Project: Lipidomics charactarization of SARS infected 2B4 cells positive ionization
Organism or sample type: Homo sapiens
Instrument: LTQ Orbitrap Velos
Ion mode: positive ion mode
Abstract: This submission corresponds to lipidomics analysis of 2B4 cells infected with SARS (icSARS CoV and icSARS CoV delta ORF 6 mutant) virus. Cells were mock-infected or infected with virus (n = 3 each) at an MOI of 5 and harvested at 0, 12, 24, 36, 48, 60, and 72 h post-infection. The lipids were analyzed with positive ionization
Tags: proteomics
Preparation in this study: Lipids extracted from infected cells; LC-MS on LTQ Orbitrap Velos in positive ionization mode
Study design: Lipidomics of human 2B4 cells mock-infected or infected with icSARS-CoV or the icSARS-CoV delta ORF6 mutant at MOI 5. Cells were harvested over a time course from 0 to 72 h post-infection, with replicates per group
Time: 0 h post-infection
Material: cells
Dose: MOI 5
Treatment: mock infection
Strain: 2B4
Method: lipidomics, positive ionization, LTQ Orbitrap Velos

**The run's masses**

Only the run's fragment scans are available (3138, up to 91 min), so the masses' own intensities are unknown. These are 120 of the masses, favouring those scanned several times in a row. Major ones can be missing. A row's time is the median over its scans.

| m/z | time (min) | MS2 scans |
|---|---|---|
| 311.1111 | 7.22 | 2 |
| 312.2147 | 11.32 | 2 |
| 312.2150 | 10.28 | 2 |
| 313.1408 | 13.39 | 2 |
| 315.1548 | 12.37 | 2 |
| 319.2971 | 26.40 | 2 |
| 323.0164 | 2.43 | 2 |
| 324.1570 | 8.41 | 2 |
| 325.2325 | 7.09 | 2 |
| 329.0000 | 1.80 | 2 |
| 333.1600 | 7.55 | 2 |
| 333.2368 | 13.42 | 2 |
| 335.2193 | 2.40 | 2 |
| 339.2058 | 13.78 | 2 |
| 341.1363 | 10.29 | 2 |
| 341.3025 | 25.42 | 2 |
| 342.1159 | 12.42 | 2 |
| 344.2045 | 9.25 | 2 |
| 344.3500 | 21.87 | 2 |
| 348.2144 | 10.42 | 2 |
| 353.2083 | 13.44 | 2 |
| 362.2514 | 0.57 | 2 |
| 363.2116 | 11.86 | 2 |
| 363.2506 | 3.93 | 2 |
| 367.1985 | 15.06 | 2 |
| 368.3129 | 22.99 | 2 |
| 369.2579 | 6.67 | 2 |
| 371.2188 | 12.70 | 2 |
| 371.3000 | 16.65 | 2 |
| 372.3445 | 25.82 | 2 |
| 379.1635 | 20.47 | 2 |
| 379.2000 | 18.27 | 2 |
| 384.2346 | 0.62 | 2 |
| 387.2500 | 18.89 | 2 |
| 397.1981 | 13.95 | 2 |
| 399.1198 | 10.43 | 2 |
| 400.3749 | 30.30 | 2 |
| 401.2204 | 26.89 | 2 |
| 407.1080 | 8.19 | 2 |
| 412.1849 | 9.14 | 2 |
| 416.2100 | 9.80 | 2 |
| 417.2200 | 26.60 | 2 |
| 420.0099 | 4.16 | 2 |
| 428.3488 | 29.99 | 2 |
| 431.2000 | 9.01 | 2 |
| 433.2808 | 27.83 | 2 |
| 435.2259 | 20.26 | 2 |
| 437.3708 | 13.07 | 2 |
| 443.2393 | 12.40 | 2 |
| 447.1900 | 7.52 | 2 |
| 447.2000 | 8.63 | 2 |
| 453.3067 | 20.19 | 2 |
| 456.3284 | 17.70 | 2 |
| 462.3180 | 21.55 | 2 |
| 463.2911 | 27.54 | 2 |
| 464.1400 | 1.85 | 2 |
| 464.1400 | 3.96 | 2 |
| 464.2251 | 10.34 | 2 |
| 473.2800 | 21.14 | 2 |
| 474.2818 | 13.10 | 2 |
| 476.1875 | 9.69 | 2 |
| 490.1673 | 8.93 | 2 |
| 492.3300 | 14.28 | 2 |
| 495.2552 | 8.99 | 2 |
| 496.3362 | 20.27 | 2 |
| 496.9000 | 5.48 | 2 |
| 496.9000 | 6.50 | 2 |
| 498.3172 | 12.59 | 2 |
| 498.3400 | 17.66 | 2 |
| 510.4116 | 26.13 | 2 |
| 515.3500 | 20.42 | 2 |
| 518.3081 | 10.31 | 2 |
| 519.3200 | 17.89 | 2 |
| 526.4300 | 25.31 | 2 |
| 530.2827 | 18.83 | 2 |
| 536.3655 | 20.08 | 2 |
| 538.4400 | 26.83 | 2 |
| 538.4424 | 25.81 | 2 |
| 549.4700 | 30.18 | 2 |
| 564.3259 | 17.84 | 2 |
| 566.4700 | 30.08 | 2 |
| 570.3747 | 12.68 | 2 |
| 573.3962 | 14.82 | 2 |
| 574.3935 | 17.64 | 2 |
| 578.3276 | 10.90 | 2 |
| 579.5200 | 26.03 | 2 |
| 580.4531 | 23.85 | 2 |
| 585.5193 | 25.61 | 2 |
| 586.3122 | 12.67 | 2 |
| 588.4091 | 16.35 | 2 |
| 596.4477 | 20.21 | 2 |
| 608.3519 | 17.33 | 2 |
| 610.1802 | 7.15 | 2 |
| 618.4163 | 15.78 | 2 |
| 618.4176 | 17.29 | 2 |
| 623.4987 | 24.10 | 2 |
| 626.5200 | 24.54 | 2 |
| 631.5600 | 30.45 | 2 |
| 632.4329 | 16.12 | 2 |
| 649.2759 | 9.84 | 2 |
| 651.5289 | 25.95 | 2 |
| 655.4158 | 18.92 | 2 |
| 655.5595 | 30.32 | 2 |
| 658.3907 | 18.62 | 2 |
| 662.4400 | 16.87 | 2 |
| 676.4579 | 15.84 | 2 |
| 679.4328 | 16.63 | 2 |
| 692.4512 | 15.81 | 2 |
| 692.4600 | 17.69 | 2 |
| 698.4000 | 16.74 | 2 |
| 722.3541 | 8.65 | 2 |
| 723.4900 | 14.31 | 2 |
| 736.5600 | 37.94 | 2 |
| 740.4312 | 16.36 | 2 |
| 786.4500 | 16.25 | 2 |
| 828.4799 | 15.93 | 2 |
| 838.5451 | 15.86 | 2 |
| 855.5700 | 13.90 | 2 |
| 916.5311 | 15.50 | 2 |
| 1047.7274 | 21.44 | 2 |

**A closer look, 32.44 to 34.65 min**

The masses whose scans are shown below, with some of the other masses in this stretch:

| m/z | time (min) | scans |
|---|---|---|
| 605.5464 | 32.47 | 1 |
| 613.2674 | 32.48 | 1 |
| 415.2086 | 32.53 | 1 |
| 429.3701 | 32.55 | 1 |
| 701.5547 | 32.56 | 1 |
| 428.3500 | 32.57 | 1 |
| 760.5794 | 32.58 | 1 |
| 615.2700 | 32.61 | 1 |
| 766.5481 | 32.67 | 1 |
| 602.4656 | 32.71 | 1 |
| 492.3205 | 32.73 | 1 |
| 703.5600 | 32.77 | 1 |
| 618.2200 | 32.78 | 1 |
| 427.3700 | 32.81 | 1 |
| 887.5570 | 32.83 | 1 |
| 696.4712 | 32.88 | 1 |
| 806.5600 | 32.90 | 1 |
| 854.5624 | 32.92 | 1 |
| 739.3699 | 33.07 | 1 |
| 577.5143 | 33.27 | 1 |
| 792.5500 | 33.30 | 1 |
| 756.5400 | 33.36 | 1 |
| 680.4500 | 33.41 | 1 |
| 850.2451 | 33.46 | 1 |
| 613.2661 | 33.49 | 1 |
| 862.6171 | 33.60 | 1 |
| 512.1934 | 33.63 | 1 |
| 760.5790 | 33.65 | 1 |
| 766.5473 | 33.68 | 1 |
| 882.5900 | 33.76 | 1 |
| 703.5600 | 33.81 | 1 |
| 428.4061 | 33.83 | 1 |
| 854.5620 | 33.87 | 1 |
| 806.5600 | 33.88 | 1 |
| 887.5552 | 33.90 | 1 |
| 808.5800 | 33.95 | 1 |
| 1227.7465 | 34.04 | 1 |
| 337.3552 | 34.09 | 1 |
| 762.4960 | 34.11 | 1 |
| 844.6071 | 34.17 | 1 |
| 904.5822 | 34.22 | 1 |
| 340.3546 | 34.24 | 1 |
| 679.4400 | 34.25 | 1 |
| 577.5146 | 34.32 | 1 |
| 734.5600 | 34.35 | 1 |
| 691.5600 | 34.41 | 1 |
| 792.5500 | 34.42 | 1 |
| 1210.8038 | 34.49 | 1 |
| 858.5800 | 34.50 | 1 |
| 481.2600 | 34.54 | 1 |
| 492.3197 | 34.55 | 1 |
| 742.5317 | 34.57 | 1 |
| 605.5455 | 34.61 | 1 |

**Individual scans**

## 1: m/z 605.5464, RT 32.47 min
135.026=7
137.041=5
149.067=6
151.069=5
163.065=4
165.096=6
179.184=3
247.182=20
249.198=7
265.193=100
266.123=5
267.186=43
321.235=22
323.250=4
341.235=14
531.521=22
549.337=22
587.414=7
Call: The ion is C39H73O4+. A better scan would help confirm this.

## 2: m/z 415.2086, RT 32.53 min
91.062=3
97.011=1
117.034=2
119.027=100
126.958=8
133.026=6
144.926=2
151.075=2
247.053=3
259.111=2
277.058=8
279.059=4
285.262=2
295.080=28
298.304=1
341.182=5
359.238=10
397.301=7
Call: Tentative composition C24H31O6+. Another ion of the same compound would help confirm this. Some main peaks are unassigned, so the spectrum may be mixed.

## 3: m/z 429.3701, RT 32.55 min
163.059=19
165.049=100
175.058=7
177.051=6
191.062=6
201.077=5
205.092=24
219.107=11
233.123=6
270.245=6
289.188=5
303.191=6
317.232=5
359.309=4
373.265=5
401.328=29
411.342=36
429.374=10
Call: Tentative composition C29H49O2+. A better scan would help confirm this. Some main peaks are unassigned, so the spectrum may be mixed.

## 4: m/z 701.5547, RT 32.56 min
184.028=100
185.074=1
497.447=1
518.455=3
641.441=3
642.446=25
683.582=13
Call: Tentative composition C39H78N2O6P+. A better scan would help confirm this.

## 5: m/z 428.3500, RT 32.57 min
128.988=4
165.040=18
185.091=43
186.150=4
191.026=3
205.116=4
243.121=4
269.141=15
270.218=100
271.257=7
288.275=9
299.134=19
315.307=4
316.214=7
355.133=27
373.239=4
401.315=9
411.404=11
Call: Tentative composition C28H46NO2+. A better scan would help confirm this. Some main peaks are unassigned, so the spectrum may be mixed.

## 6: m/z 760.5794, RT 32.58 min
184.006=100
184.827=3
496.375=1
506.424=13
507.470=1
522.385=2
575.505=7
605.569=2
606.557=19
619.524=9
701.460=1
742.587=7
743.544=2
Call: Tentatively the lipid PE 37:1 (C42H82NO8P, [M+H]+). A better scan would help confirm this.
Annotated peaks:
- 606.557 C35H77NO4P+
- 619.524 C39H71O5+

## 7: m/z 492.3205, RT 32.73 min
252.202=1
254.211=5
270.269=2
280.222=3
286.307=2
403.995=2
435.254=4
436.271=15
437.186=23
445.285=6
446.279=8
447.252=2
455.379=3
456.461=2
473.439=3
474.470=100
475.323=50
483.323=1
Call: Tentative composition C28H47NO4P+. Another ion of the same compound would help confirm this. Some main peaks are unassigned, so the spectrum may be mixed.

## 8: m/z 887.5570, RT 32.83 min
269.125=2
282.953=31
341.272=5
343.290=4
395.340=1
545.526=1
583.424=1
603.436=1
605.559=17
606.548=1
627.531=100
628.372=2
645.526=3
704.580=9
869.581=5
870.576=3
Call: C47H84O13P+; most likely C47H83O13P as [M+H]+. No structure assigned.
Annotated peaks:
- 627.531 C41H71O4+

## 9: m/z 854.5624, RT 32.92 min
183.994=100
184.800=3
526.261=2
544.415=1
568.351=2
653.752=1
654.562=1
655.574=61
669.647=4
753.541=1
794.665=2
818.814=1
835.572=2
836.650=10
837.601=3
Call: Tentatively the lipid PC 42:10 (C50H80NO8P, [M+H]+). A better scan would help confirm this.
Annotated peaks:
- 655.574 C47H75O+

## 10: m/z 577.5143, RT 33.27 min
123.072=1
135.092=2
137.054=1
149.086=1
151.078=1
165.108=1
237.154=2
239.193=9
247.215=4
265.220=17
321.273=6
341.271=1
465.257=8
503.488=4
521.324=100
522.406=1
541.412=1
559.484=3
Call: Tentative composition C37H69O4+. A better scan would help confirm this. Some main peaks are unassigned, so the spectrum may be mixed.

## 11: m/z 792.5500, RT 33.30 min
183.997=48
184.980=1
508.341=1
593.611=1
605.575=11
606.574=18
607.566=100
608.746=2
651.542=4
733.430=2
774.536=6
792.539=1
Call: Tentative composition C45H79NO8P+.
Annotated peaks:
- 607.566 C42H73NO+•
- 651.542 C40H76O4P+
- 774.536 C45H77NO7P+ loss of H2O

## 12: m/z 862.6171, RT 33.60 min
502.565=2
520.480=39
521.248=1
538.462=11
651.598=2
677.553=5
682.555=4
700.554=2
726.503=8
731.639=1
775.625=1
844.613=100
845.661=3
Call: Tentative composition C46H88NO13+. A better scan would help confirm this.

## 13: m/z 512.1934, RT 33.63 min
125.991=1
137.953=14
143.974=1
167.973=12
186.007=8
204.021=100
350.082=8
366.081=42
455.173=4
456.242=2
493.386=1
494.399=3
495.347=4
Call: The ion is C20H34NO14+. A better scan would help confirm this.

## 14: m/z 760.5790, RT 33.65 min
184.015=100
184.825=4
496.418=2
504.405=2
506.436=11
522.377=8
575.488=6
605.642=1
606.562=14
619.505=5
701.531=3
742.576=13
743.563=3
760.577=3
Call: Tentatively the lipid PC 34:1 (C42H82NO8P, [M+H]+). A better scan would help confirm this.
Annotated peaks:
- 184.015 C7H7NO3P+
- 760.577 precursor

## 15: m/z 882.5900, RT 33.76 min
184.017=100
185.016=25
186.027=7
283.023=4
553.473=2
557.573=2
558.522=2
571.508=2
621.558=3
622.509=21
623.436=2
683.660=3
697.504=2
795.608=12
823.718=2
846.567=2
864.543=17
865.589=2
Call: Tentative composition C52H85NO8P+. A better scan would help confirm this.

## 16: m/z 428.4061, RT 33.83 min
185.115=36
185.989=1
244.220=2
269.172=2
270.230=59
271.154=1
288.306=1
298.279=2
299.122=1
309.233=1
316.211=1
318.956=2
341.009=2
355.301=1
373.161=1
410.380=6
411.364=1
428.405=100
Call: Tentative composition C26H54NO3+. A better scan would help confirm this.

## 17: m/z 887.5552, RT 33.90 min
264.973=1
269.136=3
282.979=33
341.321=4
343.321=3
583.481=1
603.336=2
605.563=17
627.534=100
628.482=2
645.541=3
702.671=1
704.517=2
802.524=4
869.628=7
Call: C45H85NaO13P+; most likely C45H85O13P as [M+Na]+. No structure assigned. Likely class: Glycerophospholipids. A better scan would help confirm this.
Annotated peaks:
- 282.979 C5H9NaO10P+
- 605.563 C43H73O+
- 627.534 C41H71O4+

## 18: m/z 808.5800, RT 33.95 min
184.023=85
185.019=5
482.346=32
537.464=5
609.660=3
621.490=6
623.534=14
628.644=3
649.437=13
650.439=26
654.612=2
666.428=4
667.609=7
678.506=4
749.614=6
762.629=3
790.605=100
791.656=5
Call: Tentative composition C46H83NO8P+. Some main peaks are unassigned, so the spectrum may be mixed.

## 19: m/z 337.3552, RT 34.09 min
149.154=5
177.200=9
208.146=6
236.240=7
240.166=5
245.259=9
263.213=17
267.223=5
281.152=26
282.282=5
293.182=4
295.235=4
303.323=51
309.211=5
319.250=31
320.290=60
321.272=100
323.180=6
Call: Tentative composition C22H45N2+. Some main peaks are unassigned, so the spectrum may be mixed.

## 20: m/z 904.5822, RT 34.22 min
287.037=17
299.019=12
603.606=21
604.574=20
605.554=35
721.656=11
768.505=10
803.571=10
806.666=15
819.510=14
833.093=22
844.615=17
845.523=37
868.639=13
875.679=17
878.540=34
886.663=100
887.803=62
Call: Tentative composition C47H87NO13P+. A better scan would help confirm this.

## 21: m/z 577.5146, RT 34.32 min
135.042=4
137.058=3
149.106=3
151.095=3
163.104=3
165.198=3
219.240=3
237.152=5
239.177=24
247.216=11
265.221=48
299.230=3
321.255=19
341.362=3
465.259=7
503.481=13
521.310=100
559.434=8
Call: Tentative composition C37H69O4+. A better scan would help confirm this.

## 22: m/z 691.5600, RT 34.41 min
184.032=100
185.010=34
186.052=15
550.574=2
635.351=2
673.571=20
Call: Tentative composition C38H78N2O6P+. What was isolated is the M+2 isotope of that ion.

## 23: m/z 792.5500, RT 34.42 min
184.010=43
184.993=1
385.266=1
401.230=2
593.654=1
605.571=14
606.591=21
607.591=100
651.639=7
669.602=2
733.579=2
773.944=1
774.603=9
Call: Tentative composition C45H79NO8P+. A better scan would help confirm this.

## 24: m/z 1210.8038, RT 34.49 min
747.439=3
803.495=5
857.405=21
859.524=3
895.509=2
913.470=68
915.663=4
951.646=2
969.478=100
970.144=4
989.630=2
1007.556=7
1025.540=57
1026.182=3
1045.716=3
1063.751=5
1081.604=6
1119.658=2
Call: Tentative composition C61H109N11NaO12+. A better scan would help confirm this. Some main peaks are unassigned, so the spectrum may be mixed.

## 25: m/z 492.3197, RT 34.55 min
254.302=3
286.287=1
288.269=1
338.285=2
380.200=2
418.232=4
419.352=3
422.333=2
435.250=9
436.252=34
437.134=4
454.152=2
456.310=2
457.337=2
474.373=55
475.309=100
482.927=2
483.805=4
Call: Tentative composition C28H47NO4P+. Another ion of the same compound would help confirm this. Some main peaks are unassigned, so the spectrum may be mixed.

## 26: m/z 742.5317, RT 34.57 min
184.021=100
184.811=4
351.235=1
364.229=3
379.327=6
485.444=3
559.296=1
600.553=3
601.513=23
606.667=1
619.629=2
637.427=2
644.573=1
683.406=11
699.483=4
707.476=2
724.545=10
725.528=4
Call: Tentative composition C41H77NO8P+. A better scan would help confirm this.

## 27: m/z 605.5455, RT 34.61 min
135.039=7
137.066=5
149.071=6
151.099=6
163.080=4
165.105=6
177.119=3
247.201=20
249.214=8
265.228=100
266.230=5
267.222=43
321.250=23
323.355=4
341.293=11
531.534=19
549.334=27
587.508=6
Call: Tentative composition C39H73O4+. A better scan would help confirm this.

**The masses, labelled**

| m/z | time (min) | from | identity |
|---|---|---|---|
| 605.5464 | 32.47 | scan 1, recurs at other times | probably C39H73O4+ (perhaps background, or a peak's tail) |
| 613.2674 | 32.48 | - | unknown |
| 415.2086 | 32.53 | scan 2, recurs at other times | tentatively C24H31O6+ (the spectrum may be mixed) (perhaps background, or a peak's tail) |
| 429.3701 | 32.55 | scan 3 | tentatively C29H49O2+ (the spectrum may be mixed) |
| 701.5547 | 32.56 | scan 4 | tentatively C39H78N2O6P+ |
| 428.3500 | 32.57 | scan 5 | tentatively C28H46NO2+ (the spectrum may be mixed) |
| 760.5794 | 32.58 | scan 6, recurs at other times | tentatively PE 37:1, C42H82NO8P [M+H]+ (perhaps background, or a peak's tail) |
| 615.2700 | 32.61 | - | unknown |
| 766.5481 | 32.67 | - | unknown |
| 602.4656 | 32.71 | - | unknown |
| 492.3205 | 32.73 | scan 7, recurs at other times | tentatively C28H47NO4P+ (the spectrum may be mixed) (perhaps background, or a peak's tail) |
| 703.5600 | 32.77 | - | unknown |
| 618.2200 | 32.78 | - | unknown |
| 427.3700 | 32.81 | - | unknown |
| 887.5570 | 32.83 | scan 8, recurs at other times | probably C47H83O13P [M+H]+ (perhaps background, or a peak's tail) |
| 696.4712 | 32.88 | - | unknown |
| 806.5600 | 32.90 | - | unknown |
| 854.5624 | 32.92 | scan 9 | tentatively PC 42:10, C50H80NO8P [M+H]+ |
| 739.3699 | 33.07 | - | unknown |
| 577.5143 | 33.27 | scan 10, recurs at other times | tentatively C37H69O4+ (the spectrum may be mixed) (perhaps background, or a peak's tail) |
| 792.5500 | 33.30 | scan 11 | tentatively C45H79NO8P+ |
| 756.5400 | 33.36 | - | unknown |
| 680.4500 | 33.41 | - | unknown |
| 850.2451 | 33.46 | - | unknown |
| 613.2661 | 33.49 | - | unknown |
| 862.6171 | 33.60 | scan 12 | tentatively C46H88NO13+ |
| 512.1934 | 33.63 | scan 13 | probably C20H34NO14+ |
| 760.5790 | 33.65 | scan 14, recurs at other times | tentatively PC 34:1, C42H82NO8P [M+H]+ (perhaps background, or a peak's tail) |
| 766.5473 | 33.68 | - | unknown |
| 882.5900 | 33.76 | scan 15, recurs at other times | tentatively C52H85NO8P+ (perhaps background, or a peak's tail) |
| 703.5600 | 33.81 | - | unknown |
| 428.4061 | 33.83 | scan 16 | tentatively C26H54NO3+ |
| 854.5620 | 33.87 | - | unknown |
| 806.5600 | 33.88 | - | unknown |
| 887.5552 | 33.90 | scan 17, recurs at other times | probably C45H85O13P [M+Na]+ (perhaps background, or a peak's tail) |
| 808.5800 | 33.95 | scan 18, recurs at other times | tentatively C46H83NO8P+ (the spectrum may be mixed) (perhaps background, or a peak's tail) |
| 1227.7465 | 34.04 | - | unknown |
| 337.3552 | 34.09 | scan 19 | tentatively C22H45N2+ (the spectrum may be mixed) |
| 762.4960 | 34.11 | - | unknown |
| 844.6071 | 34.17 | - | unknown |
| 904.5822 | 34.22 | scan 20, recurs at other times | tentatively C47H87NO13P+ (perhaps background, or a peak's tail) |
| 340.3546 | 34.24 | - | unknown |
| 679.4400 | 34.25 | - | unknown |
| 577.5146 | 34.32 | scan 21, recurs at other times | tentatively C37H69O4+ (perhaps background, or a peak's tail) |
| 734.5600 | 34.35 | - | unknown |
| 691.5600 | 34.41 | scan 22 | perhaps an isotope peak of C38H78N2O6P+ |
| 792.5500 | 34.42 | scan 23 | tentatively C45H79NO8P+ |
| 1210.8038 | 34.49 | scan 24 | tentatively C61H109N11NaO12+ (the spectrum may be mixed) |
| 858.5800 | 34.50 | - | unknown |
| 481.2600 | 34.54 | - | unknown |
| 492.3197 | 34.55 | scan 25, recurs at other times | tentatively C28H47NO4P+ (the spectrum may be mixed) (perhaps background, or a peak's tail) |
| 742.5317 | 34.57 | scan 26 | tentatively C41H77NO8P+ |
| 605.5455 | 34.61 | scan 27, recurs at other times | tentatively C39H73O4+ (perhaps background, or a peak's tail) |